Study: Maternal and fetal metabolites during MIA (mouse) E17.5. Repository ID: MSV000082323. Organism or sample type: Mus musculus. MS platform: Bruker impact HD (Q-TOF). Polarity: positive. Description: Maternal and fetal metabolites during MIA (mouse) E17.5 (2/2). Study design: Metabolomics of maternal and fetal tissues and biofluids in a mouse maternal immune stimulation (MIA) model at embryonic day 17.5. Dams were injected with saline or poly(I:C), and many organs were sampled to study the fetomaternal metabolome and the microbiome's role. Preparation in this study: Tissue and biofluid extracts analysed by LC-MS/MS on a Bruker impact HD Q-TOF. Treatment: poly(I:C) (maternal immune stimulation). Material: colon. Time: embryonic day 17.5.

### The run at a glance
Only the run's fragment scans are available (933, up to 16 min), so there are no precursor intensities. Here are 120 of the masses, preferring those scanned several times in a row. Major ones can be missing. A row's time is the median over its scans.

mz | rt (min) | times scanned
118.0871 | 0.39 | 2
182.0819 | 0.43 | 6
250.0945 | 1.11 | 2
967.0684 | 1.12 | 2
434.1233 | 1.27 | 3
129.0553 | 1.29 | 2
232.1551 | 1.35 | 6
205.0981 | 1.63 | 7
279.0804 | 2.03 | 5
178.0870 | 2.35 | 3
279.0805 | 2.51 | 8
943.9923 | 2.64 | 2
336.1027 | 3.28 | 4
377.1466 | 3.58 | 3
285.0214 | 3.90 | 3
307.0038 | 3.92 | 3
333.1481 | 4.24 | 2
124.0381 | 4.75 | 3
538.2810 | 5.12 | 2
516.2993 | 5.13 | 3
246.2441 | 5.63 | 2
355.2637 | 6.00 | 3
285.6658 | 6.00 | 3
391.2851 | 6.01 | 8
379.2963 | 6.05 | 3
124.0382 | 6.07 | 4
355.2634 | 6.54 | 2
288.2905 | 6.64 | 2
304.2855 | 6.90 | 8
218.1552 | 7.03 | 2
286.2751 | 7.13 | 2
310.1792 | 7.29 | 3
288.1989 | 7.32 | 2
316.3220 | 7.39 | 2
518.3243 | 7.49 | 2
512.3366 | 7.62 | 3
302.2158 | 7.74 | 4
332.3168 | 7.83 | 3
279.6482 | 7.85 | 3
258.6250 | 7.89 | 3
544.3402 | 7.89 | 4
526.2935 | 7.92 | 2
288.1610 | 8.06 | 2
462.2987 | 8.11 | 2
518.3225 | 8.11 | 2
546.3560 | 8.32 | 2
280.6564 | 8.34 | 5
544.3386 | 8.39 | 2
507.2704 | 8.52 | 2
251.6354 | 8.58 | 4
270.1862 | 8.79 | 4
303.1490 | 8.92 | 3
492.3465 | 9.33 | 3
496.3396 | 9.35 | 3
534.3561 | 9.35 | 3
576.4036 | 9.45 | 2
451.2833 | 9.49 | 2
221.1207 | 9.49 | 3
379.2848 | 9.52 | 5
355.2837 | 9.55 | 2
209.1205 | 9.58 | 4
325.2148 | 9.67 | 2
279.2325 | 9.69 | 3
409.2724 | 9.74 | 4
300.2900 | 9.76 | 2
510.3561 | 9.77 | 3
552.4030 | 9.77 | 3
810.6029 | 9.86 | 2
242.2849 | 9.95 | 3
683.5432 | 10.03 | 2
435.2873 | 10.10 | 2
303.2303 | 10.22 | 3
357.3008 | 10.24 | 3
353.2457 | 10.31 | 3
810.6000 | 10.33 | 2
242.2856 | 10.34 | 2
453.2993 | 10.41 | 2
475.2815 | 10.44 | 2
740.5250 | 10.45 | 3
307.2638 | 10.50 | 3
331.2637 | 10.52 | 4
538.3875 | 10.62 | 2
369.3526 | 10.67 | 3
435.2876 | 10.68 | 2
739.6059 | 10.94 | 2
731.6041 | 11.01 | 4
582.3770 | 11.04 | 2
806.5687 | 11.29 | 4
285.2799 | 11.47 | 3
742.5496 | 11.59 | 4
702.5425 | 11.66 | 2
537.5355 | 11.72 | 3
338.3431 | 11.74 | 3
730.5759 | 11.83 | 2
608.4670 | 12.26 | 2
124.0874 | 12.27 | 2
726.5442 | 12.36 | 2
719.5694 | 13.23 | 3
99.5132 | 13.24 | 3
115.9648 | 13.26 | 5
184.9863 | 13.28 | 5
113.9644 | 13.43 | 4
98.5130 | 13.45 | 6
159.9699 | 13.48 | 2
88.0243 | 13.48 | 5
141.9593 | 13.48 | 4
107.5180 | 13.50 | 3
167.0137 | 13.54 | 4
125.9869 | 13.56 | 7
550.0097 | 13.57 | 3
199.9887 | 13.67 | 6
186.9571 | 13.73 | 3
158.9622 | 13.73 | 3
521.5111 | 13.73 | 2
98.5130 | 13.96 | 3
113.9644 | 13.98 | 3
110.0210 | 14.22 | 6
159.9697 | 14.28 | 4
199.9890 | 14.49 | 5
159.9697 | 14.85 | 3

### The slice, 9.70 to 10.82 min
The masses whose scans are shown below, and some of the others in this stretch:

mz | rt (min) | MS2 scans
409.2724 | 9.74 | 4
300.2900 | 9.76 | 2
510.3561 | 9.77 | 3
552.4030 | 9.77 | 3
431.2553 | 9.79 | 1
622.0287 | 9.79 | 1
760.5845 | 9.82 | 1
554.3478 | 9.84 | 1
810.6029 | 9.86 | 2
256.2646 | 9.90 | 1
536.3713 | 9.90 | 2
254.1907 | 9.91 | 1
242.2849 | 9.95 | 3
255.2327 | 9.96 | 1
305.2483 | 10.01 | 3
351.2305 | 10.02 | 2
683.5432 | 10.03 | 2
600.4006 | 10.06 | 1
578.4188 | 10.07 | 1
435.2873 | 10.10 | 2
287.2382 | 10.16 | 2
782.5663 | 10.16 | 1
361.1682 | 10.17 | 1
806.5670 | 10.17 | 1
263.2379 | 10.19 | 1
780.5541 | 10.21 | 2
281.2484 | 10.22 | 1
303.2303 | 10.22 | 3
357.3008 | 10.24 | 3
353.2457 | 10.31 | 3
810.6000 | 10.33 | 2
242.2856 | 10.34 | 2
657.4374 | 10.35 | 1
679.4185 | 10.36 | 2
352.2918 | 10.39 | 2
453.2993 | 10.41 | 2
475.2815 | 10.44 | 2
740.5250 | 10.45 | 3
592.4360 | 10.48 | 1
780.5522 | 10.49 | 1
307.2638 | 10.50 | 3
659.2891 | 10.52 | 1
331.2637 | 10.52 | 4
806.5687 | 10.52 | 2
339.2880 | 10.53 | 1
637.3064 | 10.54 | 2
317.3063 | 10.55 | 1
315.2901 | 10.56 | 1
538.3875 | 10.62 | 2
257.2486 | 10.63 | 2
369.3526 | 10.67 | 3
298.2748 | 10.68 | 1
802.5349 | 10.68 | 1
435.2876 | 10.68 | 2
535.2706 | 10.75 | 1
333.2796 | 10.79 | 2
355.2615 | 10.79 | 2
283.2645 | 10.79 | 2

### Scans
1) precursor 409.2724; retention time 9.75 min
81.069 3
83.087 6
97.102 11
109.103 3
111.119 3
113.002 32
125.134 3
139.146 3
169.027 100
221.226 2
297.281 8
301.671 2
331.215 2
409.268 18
Ion formula probably C20H42O6P+. Estimated probability 0.58.
Candidates for C20H41O6P [M+H]+, with the chance of each: CCCCCCCCCCCCCCCC1OCC(COP(=O)(O)OC)O1 (in silico) (0.16); not listed (0.84)
Peak formulas, by exact mass: 297.281 C19H37O2+; 169.027 C4H10O5P+; 97.102 C7H13+; 83.087 C6H11+

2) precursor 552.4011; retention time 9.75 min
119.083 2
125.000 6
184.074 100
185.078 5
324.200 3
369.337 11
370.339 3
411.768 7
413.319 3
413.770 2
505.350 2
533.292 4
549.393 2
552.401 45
Ion formula probably C28H59NO7P+. Estimated probability 0.60. Likely class: Glycerophospholipids.
Peak formulas, by exact mass: 552.401 C28H59NO7P+ (precursor); 369.337 C23H45O3+; 184.074 C5H15NO4P+; 125.000 C2H6O4P+

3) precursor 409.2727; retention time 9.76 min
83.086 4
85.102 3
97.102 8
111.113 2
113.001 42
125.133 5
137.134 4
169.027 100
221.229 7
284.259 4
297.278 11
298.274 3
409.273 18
Ion formula probably C20H42O6P+. Estimated probability 0.58.
Candidates for C20H41O6P [M+H]+, with the chance of each: CCCCCCCCCCCCCCCC1OCC(COP(=O)(O)OC)O1 (in silico) (0.16); not listed (0.84)
Peak formulas, by exact mass: 409.273 C20H42O6P+ (precursor); 221.229 C16H29+; 169.027 C4H10O5P+; 125.133 C9H17+; 113.001 CH6O4P+; 97.102 C7H13+

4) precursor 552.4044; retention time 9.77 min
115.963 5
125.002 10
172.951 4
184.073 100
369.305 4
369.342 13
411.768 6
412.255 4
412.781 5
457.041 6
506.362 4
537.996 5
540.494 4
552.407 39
Likely formula C28H58NO7P ([M+H]+, ion C28H59NO7P+). Estimated probability 0.93. Likely class: Glycerophospholipids.
Candidates for C28H58NO7P [M+H]+, with the chance of each: CCCCCCCCCCCCCCCCOC(C)(C)C(COP(=O)([O-])OCC[N+](C)(C)C)OC(C)=O (0.10); not listed (0.90)
Peak formulas, by exact mass: 552.407 C28H59NO7P+ (precursor); 506.362 C26H53NO6P+ loss of C2H6O; 369.342 C26H43N+•; 184.073 C5H15NO4P+

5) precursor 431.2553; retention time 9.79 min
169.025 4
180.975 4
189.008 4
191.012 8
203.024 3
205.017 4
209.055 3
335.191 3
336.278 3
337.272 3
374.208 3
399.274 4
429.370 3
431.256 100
Small ions: 169.025 C6H5N2O4+.

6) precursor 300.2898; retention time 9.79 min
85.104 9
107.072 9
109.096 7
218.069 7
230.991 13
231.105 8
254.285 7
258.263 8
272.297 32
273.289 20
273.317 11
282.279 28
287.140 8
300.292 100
Ion formula C18H38NO2+; adduct and structure open.

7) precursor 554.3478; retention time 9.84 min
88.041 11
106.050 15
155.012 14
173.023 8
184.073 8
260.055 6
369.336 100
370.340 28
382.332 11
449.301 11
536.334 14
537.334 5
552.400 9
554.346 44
Ion formula probably C26H53NO9P+. A better scan would help confirm this.

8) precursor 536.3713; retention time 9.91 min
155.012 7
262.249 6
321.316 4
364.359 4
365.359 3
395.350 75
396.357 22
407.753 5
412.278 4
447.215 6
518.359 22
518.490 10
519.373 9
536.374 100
Ion formula C27H55NO7P+; adduct and structure open.

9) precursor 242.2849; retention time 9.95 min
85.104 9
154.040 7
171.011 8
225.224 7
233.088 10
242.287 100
Ion formula C16H36N+; adduct and structure open.

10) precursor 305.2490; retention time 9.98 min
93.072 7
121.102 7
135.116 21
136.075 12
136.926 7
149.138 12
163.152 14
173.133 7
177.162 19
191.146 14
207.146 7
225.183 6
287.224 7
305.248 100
Ion formula probably C20H33O2+.

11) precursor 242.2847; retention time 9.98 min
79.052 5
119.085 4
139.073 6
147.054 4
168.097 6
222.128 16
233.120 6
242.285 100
Ion formula probably C16H36N+.

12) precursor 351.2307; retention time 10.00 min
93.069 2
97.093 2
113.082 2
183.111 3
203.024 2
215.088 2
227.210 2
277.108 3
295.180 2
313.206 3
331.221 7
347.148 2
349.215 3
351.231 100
Ion formula C22H32NaO2+; adduct and structure open. Another ion of the same compound would help confirm this.

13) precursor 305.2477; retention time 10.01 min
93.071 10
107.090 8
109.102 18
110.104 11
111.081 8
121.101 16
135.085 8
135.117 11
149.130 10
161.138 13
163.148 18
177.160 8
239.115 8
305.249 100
Ion formula C20H33O2+; adduct and structure open.

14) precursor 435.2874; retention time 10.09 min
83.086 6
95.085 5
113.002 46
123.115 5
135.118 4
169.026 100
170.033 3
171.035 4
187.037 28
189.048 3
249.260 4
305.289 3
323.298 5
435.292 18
Small ions: 95.085 C7H11+, 83.086 C6H11+.

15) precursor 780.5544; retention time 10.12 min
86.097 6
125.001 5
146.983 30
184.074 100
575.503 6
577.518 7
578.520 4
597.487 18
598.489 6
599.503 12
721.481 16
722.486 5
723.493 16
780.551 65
Ion formula probably C42H80NNaO8P+. Estimated probability 0.62. Likely class: Glycerophospholipids.
Peak formulas, by exact mass: 780.551 C42H80NNaO8P+ (precursor); 721.481 C39H71NaO8P+ loss of C3H9N; 599.503 C37H68NaO4+; 577.518 C35H70NaO4+; 575.503 C35H68NaO4+; 146.983 C2H5NaO4P+; 86.097 C5H12N+

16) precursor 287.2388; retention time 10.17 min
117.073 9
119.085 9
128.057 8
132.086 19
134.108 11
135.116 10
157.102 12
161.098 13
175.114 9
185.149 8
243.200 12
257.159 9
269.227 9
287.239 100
Ion formula C20H31O+; adduct and structure open. A better scan would help confirm this.

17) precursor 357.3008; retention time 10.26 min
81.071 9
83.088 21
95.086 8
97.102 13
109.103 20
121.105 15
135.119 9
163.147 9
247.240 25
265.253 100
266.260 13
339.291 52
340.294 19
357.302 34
Ion formula C21H41O4+; adduct and structure open. A better scan would help confirm this. Estimated probability 0.98.
Peak formulas, by exact mass: 357.302 C21H41O4+ (precursor); 339.291 C21H39O3+ loss of H2O; 265.253 C18H33O+ loss of C3H8O3; 97.102 C7H13+; 95.086 C7H11+; 81.071 C6H9+

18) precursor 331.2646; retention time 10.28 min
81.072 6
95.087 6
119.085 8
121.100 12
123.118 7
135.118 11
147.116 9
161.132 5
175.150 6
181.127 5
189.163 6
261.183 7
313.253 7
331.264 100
Ion formula C22H35O2+; adduct and structure open.

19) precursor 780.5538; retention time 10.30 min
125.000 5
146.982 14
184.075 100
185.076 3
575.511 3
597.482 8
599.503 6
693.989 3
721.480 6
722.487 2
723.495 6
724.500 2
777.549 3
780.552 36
Ion formula probably C42H80NNaO8P+. Estimated probability 0.62. Likely class: Glycerophospholipids.
Peak formulas, by exact mass: 780.552 C42H80NNaO8P+ (precursor); 723.495 C39H73NaO8P+ loss of C3H7N; 721.480 C39H71NaO8P+ loss of C3H9N; 599.503 C37H68NaO4+; 146.982 C2H5NaO4P+

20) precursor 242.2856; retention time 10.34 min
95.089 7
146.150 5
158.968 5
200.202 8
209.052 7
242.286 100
Ion formula probably C16H36N+. A better scan would help confirm this.

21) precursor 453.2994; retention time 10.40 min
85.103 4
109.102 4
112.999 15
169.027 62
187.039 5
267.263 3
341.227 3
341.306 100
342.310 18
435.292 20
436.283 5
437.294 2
Tentatively the lipid LPA 19:0 (C22H45O7P, [M+H]+). Another ion of the same compound would help confirm this. Estimated probability 0.68.
Peak formulas, by exact mass: 341.306 C21H41O3+; 169.027 C4H10O5P+

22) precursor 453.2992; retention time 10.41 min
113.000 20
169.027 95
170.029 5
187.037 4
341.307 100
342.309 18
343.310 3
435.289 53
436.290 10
Tentatively CCCCCCCCCCCCCCCCCC(=O)OCC(O)COP(=O)(O)OC or a related isomer (C22H45O7P, [M+H]+). Estimated probability 0.53. Likely class: Glycerophospholipids.
Candidates for C22H45O7P [M+H]+, with the chance of each: CCCCCCCCCCCCCCCCCC(=O)OCC(O)COP(=O)(O)OC (0.38); CCCCCCCCCCCCCCCCCC(=O)OC(CO)COP(=O)(O)OC (in silico) (0.03); not listed (0.59)
Peak formulas, by exact mass: 435.289 C22H44O6P+ loss of H2O; 341.307 C21H41O3+; 187.037 C4H12O6P+; 169.027 C4H10O5P+; 113.000 CH6O4P+

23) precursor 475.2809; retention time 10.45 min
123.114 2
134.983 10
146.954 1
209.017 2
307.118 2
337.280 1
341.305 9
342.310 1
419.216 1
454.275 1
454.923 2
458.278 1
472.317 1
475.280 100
Elutes with scan 21, and the two masses fit one molecule, C22H45O7P, as [M+H]+ there and [M+Na]+ here. Probably LPA 19:0, C22H45O7P, as [M+Na]+.

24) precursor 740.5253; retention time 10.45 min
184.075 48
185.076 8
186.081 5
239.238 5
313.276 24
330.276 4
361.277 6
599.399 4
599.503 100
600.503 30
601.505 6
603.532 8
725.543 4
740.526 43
Ion formula C41H75NO8P+; adduct and structure open. Estimated probability 1.00. Likely class: Glycerophospholipids.
Peak formulas, by exact mass: 740.526 C41H75NO8P+ (precursor); 600.503 C38H66NO4+; 361.277 C23H37O3+; 313.276 C19H37O3+; 239.238 C16H31O+; 184.075 C5H15NO4P+

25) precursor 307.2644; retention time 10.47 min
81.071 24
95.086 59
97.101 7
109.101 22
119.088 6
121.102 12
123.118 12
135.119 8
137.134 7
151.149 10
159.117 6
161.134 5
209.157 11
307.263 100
Likely formula C20H34O2 ([M+H]+, ion C20H35O2+). Estimated probability 0.80.
Peak formulas, by exact mass: 307.263 C20H35O2+ (precursor); 161.134 C12H17+; 159.117 C12H15+; 151.149 C11H19+; 137.134 C10H17+; 123.118 C9H15+; 121.102 C9H13+; 109.101 C8H13+; 97.101 C7H13+; 95.086 C7H11+; 81.071 C6H9+

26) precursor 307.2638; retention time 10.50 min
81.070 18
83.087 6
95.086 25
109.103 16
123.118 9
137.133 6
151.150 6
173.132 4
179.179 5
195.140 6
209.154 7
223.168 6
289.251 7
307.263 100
Likely formula C20H34O2 ([M+H]+, ion C20H35O2+). Estimated probability 0.81.
Peak formulas, by exact mass: 307.263 C20H35O2+ (precursor); 195.140 C12H19O2+; 151.150 C11H19+; 137.133 C10H17+; 123.118 C9H15+; 109.103 C8H13+; 95.086 C7H11+; 83.087 C6H11+; 81.070 C6H9+

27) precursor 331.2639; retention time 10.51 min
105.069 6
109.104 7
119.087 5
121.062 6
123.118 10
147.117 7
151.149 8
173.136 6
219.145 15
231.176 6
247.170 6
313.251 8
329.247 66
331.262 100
Small ions: 151.149 C11H19+, 123.118 C9H15+, 119.087 C9H11+.

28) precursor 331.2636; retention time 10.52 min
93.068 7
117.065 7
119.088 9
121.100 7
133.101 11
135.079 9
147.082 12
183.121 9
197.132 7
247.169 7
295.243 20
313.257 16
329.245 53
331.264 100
Ion formula C22H35O2+; adduct and structure open.

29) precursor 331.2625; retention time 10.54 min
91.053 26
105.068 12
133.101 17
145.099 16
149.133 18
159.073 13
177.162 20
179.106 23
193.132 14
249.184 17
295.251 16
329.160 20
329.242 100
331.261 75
Small ions: 149.133 C11H17+, 133.101 C10H13+.

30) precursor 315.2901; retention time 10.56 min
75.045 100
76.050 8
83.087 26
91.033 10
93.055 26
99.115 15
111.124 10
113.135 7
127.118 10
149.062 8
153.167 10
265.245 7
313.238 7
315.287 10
Ion formula probably C19H39O3+. Estimated probability 0.67.
Peak formulas, by exact mass: 315.287 C19H39O3+ (precursor); 93.055 C3H9O3+; 83.087 C6H11+; 75.045 C3H7O2+

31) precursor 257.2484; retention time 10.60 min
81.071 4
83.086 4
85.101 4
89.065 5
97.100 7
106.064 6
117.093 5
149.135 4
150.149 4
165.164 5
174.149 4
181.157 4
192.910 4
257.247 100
Ion formula C16H33O2+; adduct and structure open. A better scan would help confirm this.

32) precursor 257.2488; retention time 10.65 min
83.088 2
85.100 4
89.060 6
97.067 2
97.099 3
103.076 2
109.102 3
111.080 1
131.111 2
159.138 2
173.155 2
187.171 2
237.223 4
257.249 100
Ion formula C16H33O2+; adduct and structure open.

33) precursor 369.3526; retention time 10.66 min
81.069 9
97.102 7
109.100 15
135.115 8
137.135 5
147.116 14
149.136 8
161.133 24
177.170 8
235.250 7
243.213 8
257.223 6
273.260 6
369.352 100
Ion formula C27H45+; adduct and structure open.

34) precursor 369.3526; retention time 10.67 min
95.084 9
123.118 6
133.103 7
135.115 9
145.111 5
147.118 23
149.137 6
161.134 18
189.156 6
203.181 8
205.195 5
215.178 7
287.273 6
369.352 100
Ion formula C27H45+; adduct and structure open.

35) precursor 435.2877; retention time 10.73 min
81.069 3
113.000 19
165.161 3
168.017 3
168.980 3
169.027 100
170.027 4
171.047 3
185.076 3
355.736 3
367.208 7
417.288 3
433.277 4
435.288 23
Likely formula C22H43O6P ([M+H]+, ion C22H44O6P+). A better scan would help confirm this. Estimated probability 0.90.
Candidates for C22H43O6P [M+H]+, with the chance of each: CCCCCCCCC=CCCCCCCC=COCC(O)COP(=O)(O)OC (in silico) (0.13); not listed (0.87)
Peak formulas, by exact mass: 435.288 C22H44O6P+ (precursor); 169.027 C4H10O5P+; 113.000 CH6O4P+

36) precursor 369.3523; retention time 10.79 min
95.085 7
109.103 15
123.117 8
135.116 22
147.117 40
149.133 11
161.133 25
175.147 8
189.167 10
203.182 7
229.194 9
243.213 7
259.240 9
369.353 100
Ion formula C27H45+; adduct and structure open. A better scan would help confirm this.

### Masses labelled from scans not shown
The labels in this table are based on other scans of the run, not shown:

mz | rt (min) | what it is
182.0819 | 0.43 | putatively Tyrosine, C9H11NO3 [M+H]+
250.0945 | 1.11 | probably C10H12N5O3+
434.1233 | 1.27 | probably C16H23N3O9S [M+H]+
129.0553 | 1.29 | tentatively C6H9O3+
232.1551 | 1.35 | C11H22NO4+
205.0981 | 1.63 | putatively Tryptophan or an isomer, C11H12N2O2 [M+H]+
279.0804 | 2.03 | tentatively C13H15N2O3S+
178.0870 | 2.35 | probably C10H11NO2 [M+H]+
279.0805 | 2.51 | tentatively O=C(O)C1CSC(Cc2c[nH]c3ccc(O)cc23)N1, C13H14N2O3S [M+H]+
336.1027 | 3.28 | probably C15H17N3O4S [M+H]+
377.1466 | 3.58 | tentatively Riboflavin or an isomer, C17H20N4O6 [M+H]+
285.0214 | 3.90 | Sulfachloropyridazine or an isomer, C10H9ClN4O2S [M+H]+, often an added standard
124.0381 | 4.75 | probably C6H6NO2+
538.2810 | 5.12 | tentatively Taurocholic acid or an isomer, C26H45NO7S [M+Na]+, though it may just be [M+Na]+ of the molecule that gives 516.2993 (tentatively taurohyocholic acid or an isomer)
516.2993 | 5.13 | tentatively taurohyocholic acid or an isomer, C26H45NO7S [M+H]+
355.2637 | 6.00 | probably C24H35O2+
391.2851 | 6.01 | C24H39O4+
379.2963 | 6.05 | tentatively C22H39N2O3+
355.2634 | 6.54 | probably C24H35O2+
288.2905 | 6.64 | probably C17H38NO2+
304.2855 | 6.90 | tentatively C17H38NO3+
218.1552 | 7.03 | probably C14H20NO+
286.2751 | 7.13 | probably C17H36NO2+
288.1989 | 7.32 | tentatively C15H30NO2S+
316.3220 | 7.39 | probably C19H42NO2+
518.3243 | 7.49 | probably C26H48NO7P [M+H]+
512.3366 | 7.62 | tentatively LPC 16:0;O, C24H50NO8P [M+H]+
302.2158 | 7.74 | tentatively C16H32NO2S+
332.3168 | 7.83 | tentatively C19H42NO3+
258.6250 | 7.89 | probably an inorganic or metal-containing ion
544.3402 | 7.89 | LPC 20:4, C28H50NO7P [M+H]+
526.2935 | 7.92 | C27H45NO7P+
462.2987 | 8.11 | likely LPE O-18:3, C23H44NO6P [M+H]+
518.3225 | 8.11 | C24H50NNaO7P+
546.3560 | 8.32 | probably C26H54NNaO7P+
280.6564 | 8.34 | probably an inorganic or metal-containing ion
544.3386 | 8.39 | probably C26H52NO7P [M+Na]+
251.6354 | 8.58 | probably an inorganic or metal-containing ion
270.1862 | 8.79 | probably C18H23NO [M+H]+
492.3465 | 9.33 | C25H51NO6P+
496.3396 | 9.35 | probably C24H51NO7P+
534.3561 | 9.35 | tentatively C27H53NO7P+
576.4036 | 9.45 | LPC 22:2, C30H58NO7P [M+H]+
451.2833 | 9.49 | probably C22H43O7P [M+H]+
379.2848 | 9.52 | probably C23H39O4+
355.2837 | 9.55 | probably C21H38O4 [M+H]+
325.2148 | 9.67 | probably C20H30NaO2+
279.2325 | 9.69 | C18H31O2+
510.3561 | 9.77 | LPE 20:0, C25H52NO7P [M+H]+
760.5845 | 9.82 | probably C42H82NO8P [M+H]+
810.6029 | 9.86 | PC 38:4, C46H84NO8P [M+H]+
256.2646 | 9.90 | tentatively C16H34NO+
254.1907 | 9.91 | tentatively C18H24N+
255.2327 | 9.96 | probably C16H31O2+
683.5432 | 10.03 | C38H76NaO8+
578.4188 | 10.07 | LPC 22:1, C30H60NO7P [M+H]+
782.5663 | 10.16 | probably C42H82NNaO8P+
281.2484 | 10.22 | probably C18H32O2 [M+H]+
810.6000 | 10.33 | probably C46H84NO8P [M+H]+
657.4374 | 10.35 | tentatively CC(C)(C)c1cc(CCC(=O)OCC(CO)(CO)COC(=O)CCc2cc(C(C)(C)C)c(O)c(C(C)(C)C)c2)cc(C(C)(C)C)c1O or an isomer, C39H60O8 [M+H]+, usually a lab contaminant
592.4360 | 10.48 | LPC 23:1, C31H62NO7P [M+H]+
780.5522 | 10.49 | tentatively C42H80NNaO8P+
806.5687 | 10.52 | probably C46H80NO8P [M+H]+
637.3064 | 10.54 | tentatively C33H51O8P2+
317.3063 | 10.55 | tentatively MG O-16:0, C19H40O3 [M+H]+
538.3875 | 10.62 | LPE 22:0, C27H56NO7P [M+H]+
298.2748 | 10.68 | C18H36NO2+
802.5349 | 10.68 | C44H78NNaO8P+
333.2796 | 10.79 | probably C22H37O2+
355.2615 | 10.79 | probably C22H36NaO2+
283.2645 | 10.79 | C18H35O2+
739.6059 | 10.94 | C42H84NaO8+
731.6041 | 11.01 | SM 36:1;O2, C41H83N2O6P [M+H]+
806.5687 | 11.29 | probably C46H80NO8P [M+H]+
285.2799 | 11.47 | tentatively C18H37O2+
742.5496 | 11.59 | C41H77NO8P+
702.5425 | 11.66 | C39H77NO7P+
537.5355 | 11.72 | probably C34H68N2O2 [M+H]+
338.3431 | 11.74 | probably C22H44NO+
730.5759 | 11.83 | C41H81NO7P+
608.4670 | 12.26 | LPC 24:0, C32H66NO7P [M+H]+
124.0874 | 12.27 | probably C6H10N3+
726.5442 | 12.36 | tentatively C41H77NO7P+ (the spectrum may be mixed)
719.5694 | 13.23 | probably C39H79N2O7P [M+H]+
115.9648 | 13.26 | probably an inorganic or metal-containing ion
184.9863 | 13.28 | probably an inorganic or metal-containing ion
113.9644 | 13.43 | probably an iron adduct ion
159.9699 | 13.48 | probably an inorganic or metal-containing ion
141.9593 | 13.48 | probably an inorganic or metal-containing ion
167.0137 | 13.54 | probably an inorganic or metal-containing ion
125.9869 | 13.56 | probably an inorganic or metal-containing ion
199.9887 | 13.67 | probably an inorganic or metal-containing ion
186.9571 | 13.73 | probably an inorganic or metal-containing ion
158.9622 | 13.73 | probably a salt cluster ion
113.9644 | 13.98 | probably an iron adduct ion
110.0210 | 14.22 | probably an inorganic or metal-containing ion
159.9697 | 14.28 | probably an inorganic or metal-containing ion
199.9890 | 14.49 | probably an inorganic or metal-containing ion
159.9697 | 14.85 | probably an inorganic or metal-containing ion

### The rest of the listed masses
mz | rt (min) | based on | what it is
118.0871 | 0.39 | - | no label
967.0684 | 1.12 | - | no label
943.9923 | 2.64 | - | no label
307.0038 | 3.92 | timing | probably [M+Na]+ of the molecule that gives 285.0214 (Sulfachloropyridazine or an isomer), often an added standard
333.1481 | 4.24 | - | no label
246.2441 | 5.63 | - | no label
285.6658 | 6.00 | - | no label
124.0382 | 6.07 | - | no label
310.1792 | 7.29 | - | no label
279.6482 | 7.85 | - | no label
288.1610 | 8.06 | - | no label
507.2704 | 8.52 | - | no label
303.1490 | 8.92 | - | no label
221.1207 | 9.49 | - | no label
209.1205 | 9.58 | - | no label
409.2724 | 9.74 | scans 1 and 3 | tentatively C20H42O6P+
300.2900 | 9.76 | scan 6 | probably C18H38NO2+
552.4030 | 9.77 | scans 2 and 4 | probably C28H58NO7P [M+H]+
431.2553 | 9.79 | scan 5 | no label
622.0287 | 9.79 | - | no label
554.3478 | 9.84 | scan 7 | tentatively C26H53NO9P+
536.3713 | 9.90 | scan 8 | probably C27H55NO7P+
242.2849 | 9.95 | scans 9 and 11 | probably C16H36N+
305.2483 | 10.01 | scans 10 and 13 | tentatively C20H33O2+
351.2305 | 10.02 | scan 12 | probably C22H32NaO2+
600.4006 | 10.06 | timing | probably [M+Na]+ of the molecule that gives 578.4188 (LPC 22:1)
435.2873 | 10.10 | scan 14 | no label
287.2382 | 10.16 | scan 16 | probably C20H31O+
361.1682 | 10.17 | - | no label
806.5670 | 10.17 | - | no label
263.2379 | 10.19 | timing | probably [M+H-H2O]+ of the molecule that gives 281.2484 (C18H32O2)
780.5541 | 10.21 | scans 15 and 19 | tentatively C42H80NNaO8P+
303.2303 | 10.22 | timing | probably [M+Na]+ of the molecule that gives 281.2484 (C18H32O2)
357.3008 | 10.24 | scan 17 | probably C21H41O4+
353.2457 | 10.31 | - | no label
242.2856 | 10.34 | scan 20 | tentatively C16H36N+
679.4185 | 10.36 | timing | probably [M+Na]+ of the molecule that gives 657.4374 (C39H60O8), usually a lab contaminant
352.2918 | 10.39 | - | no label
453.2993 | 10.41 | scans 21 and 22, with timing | probably [M+H]+ of the molecule that gives 475.2815 (likely LPA 19:0)
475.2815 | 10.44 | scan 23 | likely LPA 19:0, C22H45O7P [M+Na]+
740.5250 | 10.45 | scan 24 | C41H75NO8P+
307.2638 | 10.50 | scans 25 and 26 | probably C20H34O2 [M+H]+
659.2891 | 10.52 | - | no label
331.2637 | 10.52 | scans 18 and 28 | probably C22H35O2+
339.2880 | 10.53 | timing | probably [M+Na]+ of the molecule that gives 317.3063 (tentatively MG O-16:0)
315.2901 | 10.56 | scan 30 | tentatively C19H39O3+
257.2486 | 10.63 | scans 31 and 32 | probably C16H33O2+
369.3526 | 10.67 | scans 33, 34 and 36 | probably C27H45+
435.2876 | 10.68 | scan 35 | probably C22H43O6P [M+H]+
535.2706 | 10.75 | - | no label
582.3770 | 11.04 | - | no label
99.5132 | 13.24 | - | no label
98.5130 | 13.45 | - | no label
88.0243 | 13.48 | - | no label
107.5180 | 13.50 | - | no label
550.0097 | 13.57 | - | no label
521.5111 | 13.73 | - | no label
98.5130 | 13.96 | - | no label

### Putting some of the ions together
- At 3.90 min, 2 masses probably come from one molecule, Sulfachloropyridazine or an isomer (C10H9ClN4O2S), often an added standard: 285.0214 [M+H]+ and 307.0038 [M+Na]+.
- At 10.07 min, 2 masses probably come from one molecule, LPC 22:1 (C30H60NO7P): 578.4188 [M+H]+ and 600.4006 [M+Na]+.
- At 10.22 min, 3 masses probably come from one molecule, C18H32O2: 281.2484 [M+H]+, 303.2303 [M+Na]+ and 263.2379 [M+H-H2O]+.
- At 10.35 min, 2 masses probably come from one molecule, tentatively CC(C)(C)c1cc(CCC(=O)OCC(CO)(CO)COC(=O)CCc2cc(C(C)(C)C)c(O)c(C(C)(C)C)c2)cc(C(C)(C)C)c1O or an isomer (C39H60O8), usually a lab contaminant: 657.4374 [M+H]+ and 679.4185 [M+Na]+.
- At 10.44 min, 2 masses probably come from one molecule, likely LPA 19:0 (C22H45O7P): 475.2815 [M+Na]+ and 453.2993 [M+H]+.
- At 10.55 min, 2 masses probably come from one molecule, tentatively MG O-16:0 (C19H40O3): 317.3063 [M+H]+ and 339.2880 [M+Na]+.